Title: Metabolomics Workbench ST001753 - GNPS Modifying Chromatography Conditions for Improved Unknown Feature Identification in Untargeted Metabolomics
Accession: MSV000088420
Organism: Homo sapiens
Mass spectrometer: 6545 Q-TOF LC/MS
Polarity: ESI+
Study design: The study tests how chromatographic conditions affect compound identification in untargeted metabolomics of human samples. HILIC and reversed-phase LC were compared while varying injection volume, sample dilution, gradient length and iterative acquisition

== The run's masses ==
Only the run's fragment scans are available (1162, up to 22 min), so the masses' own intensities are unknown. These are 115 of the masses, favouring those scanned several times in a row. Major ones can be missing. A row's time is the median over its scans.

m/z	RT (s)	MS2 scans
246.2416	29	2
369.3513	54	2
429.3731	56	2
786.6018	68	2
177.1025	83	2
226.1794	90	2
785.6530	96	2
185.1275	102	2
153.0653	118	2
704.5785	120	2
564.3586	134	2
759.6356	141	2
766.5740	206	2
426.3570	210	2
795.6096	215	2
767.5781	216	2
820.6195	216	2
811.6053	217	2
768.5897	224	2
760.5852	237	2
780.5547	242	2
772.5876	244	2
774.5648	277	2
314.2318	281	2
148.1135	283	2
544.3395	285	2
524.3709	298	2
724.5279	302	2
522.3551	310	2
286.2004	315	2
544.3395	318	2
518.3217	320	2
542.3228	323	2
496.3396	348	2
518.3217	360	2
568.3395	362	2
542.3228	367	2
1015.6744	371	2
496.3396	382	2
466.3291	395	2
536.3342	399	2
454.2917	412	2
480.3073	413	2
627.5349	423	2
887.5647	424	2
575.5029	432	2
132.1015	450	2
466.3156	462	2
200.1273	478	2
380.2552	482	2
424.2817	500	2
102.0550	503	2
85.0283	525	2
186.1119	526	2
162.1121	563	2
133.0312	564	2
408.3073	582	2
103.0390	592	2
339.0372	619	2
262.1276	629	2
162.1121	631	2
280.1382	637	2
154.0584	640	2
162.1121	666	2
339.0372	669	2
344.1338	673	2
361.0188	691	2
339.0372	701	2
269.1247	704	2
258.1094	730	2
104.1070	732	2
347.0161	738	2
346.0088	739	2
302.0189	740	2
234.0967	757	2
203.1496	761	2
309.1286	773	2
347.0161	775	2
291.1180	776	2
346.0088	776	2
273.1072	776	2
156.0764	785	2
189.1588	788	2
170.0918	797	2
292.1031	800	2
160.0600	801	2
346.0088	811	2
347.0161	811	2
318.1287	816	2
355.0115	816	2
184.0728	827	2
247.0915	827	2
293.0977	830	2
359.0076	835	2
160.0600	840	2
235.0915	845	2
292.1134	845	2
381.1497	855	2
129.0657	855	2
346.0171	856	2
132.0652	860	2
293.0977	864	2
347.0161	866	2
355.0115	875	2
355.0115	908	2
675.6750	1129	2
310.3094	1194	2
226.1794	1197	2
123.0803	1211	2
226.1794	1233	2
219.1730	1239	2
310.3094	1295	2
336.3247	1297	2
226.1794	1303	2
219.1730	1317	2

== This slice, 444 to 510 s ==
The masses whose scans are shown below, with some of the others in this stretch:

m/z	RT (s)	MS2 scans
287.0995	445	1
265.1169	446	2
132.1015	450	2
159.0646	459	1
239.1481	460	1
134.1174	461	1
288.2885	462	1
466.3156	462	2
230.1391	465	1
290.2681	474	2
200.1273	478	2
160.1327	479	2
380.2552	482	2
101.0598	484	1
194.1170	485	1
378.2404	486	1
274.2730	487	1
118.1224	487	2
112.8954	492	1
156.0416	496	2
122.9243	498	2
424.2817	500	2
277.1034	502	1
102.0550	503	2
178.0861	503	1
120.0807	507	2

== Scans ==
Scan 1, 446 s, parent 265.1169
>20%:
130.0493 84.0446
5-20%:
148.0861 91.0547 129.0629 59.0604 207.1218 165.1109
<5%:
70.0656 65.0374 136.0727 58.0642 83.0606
C13H16N2O4, [M+H]+: Phenylacetylglutamine or an isomer (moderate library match). NC(=O)CCC(NC(=O)Cc1ccccc1)C(=O)O.
Assigned peaks:
130.0493 = C5H8NO3+
91.0547 = C7H7+
84.0446 = C4H6NO+
83.0606 = C4H7N2+

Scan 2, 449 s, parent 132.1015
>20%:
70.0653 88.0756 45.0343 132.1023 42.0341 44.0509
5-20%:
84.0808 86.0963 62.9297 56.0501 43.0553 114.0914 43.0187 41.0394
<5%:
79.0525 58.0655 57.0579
Formula C6H13NO2, ion [M+H]+. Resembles 4-(2-Hydroxyethyl)morpholine (OCCN1CCOCC1) but not peak for peak; possibly an isomer.
Assigned peaks:
132.1023 = C6H14NO2+ precursor
114.0914 = C6H12NO+ (H2O lost)
88.0756 = C4H10NO+ (C2H4O lost)
84.0808 = C5H10N+ (CH4O2 lost)
70.0653 = C4H8N+ (C2H6O2 lost)
56.0501 = C3H6N+ (C3H8O2 lost)
45.0343 = C2H5O+ (C4H9NO lost)
42.0341 = C2H4N+ (C4H10O2 lost)
41.0394 = C3H5+ (C3H9NO2 lost)

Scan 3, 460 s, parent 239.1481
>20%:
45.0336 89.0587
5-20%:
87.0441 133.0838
[M+H]+ of C10H22O6; probably pentaethylene glycol, OCCOCCOCCOCCOCCO or a near isomer. Class: Organooxygen compounds.
Ranked candidates for C10H22O6 [M+H]+:
pentaethylene glycol, OCCOCCOCCOCCOCCO: 0.33
none of these: 0.67
Assigned peaks:
89.0587 = C4H9O2+
87.0441 = C4H7O2+
45.0336 = C2H5O+

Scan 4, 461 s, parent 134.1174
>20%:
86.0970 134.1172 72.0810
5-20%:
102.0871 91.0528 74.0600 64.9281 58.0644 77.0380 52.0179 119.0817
C6H16NO2+; most likely C6H15NO2 as [M+H]+. No structure assigned.
Assigned peaks:
134.1172 = C6H16NO2+ precursor
86.0970 = C5H12N+ (CH4O2 lost)
74.0600 = C3H8NO+ (C3H8O lost)
72.0810 = C4H10N+ (C2H6O2 lost)
58.0644 = C3H8N+ (C3H8O2 lost)

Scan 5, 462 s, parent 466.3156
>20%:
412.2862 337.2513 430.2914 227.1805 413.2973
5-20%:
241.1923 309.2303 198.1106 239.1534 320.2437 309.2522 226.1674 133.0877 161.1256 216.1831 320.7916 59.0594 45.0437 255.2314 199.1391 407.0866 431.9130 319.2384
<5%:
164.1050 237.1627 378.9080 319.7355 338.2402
[M+H]+ of C26H43NO6; probably glycocholic acid, CC(CCC(=O)NCC(=O)O)C1CCC2C3C(O)CC4CC(O)CCC4(C)C3CC(O)C12C or a near isomer. Class: Steroids and steroid derivatives.
Ranked candidates for C26H43NO6 [M+H]+:
glycocholic acid, CC(CCC(=O)NCC(=O)O)C1CCC2C3C(O)CC4CC(O)CCC4(C)C3CC(O)C12C: 0.11
CC(CCC(=O)NCC(=O)O)C1CCC2C3(O)CCC4CC(O)CCC4(C)C3CC(O)C12C: 0.10
glycohyocholic acid, CC(CCC(=O)NCC(=O)O)C1CCC2C3C(O)C(O)C4CC(O)CCC4(C)C3CCC12C: 0.06
CC(CCC(=O)NCC(=O)O)C1CCC2C3CC(O)C4CC(O)CCC4(C)C3CC(O)C12C: 0.05
CC(CCC(=O)NCC(=O)O)C1CCC2C3CC(O)C4C(O)CCCC4(C)C3CC(O)C12C: 0.05
none of these: 0.63
Assigned peaks:
412.2862 = C26H38NO3+ (3 H2O lost)
337.2513 = C24H33O+
320.2437 = C16H34NO5+
309.2303 = C18H31NO3+•
255.2314 = C16H31O2+
237.1627 = C18H21+

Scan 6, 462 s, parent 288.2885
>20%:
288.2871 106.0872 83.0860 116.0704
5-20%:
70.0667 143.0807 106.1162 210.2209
Fragments with one fitting formula: 83.0860 C6H11+. No confident formula. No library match.

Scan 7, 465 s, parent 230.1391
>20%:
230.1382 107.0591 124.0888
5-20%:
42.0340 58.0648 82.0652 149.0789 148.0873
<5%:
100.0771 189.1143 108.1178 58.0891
Ion formula probably C12H16N5+. This spectrum alone may not be enough to confirm it.

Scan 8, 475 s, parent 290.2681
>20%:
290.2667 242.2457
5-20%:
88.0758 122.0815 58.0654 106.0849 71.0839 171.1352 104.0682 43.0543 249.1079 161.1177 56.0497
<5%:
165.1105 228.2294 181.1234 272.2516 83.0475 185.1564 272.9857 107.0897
Composition C16H36NO3+; not identified further. A better scan would help confirm this.

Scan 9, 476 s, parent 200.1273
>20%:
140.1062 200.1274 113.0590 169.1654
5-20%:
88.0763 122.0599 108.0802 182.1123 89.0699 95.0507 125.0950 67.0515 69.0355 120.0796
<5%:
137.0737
Composition C10H18NO3+; not identified further.
Assigned peaks:
200.1274 = C10H18NO3+ precursor
140.1062 = C8H14NO+ (C2H4O2 lost)
125.0950 = C8H13O+ (C2H5NO2 lost)
122.0599 = C7H8NO+
120.0796 = C8H10N+
113.0590 = C6H9O2+ (C4H9NO lost)
108.0802 = C7H10N+ (C3H8O3 lost)
88.0763 = C4H10NO+

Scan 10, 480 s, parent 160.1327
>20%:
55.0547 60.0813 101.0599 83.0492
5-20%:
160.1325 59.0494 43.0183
Composition C8H18NO2+; not identified further.
Assigned peaks:
160.1325 = C8H18NO2+ precursor
101.0599 = C5H9O2+ (C3H9N lost)
83.0492 = C5H7O+
60.0813 = C3H10N+
59.0494 = C3H7O+
55.0547 = C4H7+
43.0183 = C2H3O+

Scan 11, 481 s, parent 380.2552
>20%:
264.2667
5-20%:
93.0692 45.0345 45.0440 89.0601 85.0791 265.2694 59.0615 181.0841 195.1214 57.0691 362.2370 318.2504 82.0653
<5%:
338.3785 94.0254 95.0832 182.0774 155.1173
Composition C18H39NO5P+; not identified further.

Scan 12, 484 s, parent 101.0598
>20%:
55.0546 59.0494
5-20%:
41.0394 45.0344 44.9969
Composition C5H9O2+; not identified further.
Assigned peaks:
59.0494 = C3H7O+ (C2H2O lost)
55.0546 = C4H7+ (CH2O2 lost)
45.0344 = C2H5O+ (C3H4O lost)
44.9969 = CHO2+ (C4H8 lost)
41.0394 = C3H5+ (C2H4O2 lost)

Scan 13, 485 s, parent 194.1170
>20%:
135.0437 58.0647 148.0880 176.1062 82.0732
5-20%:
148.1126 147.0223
Tentatively 3,4-Methylenedioxy-N-methylamphetamine (MDMA), CNC(C)Cc1ccc2c(c1)OCO2 (C11H15NO2, [M+H]+).
Ranked candidates for C11H15NO2 [M+H]+:
3,4-Methylenedioxy-N-methylamphetamine (MDMA), CNC(C)Cc1ccc2c(c1)OCO2: 0.58
none of these: 0.42
Assigned peaks:
176.1062 = C11H14NO+ (H2O lost)
148.1126 = C10H14N+ (CH2O2 lost)
148.0880 = C10H12O+•
135.0437 = C8H7O2+ (C3H9N lost)
58.0647 = C3H8N+

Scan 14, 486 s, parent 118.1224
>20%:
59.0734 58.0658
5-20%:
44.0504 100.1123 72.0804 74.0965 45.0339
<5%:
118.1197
Likely N,N-Diethylethanolamine, CCN(CC)CCO (C6H15NO, [M+H]+). Class: Organonitrogen compounds.
Ranked candidates for C6H15NO [M+H]+:
N,N-Diethylethanolamine, CCN(CC)CCO: 0.80
none of these: 0.20
Assigned peaks:
100.1123 = C6H14N+ (H2O lost)
74.0965 = C4H12N+ (C2H4O lost)
72.0804 = C4H10N+ (C2H6O lost)
58.0658 = C3H8N+ (C3H8O lost)
45.0339 = C2H5O+ (C4H11N lost)
44.0504 = C2H6N+ (C4H10O lost)

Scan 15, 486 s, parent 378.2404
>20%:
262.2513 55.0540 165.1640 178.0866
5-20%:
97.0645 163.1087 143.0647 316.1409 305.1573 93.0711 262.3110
Ion formula probably C18H37NO5P+.

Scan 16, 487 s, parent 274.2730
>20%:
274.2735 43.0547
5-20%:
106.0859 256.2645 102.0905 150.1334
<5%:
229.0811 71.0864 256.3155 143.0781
Tentatively Lauryldiethanolamine, CCCCCCCCCCCCN(CCO)CCO or a related isomer (C16H35NO2, [M+H]+).
Assigned peaks:
274.2735 = C16H36NO2+ precursor
256.2645 = C16H34NO+ (H2O lost)
106.0859 = C4H12NO2+
102.0905 = C5H12NO+
71.0864 = C5H11+
43.0547 = C3H7+

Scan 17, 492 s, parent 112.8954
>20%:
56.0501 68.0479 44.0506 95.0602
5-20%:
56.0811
No confident formula. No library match.

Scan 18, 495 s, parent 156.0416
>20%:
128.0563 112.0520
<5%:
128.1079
C3H11NO4P+; most likely C3H10NO4P as [M+H]+. No structure assigned. Much of the strong signal is not assigned to this ion.

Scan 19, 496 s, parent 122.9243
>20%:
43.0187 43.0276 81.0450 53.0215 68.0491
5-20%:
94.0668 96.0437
No confident formula. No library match.

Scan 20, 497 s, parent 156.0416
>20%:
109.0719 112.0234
Composition C3H11NO4P+; not identified further. A better scan would help confirm this.

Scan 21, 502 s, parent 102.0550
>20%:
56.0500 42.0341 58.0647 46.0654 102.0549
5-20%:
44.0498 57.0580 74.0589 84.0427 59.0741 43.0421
C4H8NO2+; most likely C4H7NO2 as [M+H]+. No structure assigned.
Ranked candidates for C4H7NO2 [M+H]+:
3-(dimethylamino)oxiran-2-one, CN(C)C1OC1=O: 0.10
1-methylaziridine-2-carboxylic acid, CN1CC1C(=O)O: 0.07
none of these: 0.83
Assigned peaks:
102.0549 = C4H8NO2+ precursor
58.0647 = C3H8N+ (CO2 lost)
56.0500 = C3H6N+ (CH2O2 lost)
46.0654 = C2H8N+ (C2O2 lost)
44.0498 = C2H6N+ (C2H2O2 lost)
42.0341 = C2H4N+ (C2H4O2 lost)

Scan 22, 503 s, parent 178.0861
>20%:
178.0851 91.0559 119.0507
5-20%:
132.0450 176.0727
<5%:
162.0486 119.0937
C10H12NO2+; most likely C10H11NO2 as [M+H]+. No structure assigned.

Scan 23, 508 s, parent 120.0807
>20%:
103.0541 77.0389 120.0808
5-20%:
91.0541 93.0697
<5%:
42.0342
Composition C8H10N+; not identified further.
Assigned peaks:
120.0808 = C8H10N+ precursor
103.0541 = C8H7+ (NH3 lost)
93.0697 = C7H9+ (HCN lost)
91.0541 = C7H7+ (CH3N lost)
77.0389 = C6H5+ (C2H5N lost)

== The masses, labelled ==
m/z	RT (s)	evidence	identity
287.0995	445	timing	probably [M+Na]+ of the molecule that gives 265.1169 (tentatively Phenylacetylglutamine or an isomer)
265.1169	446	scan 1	tentatively Phenylacetylglutamine or an isomer, C13H16N2O4 [M+H]+
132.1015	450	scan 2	tentatively 4-(2-Hydroxyethyl)morpholine or an isomer, C6H13NO2 [M+H]+, usually a lab contaminant
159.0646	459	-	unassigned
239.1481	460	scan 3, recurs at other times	likely pentaethylene glycol or an isomer, C10H22O6 [M+H]+, usually a lab contaminant (perhaps background, or a peak's tail)
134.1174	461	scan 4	probably C6H15NO2 [M+H]+
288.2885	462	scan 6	unassigned
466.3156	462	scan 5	likely glycocholic acid or an isomer, C26H43NO6 [M+H]+
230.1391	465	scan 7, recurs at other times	tentatively C12H16N5+ (perhaps background, or a peak's tail)
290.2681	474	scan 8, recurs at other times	probably C16H36NO3+ (perhaps background, or a peak's tail)
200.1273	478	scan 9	C10H18NO3+
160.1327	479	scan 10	C8H18NO2+
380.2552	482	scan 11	probably C18H39NO5P+
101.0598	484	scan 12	C5H9O2+
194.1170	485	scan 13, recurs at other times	tentatively 3,4-Methylenedioxy-N-methylamphetamine (MDMA), C11H15NO2 [M+H]+ (perhaps background, or a peak's tail)
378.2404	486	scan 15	tentatively C18H37NO5P+
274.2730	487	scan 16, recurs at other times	tentatively Lauryldiethanolamine or an isomer, C16H35NO2 [M+H]+, usually a lab contaminant (perhaps background, or a peak's tail)
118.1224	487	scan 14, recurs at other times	likely N,N-Diethylethanolamine, C6H15NO [M+H]+, usually a lab contaminant (perhaps background, or a peak's tail)
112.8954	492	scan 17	unassigned
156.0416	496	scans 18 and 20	probably C3H10NO4P [M+H]+ (the spectrum may be mixed)
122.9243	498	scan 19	unassigned
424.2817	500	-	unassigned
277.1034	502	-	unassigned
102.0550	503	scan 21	probably C4H7NO2 [M+H]+
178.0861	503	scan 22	probably C10H11NO2 [M+H]+
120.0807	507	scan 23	C8H10N+

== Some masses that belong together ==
- At 446 s, 2 masses probably come from one molecule, tentatively Phenylacetylglutamine or an isomer (C13H16N2O4): 265.1169 [M+H]+ and 287.0995 [M+Na]+.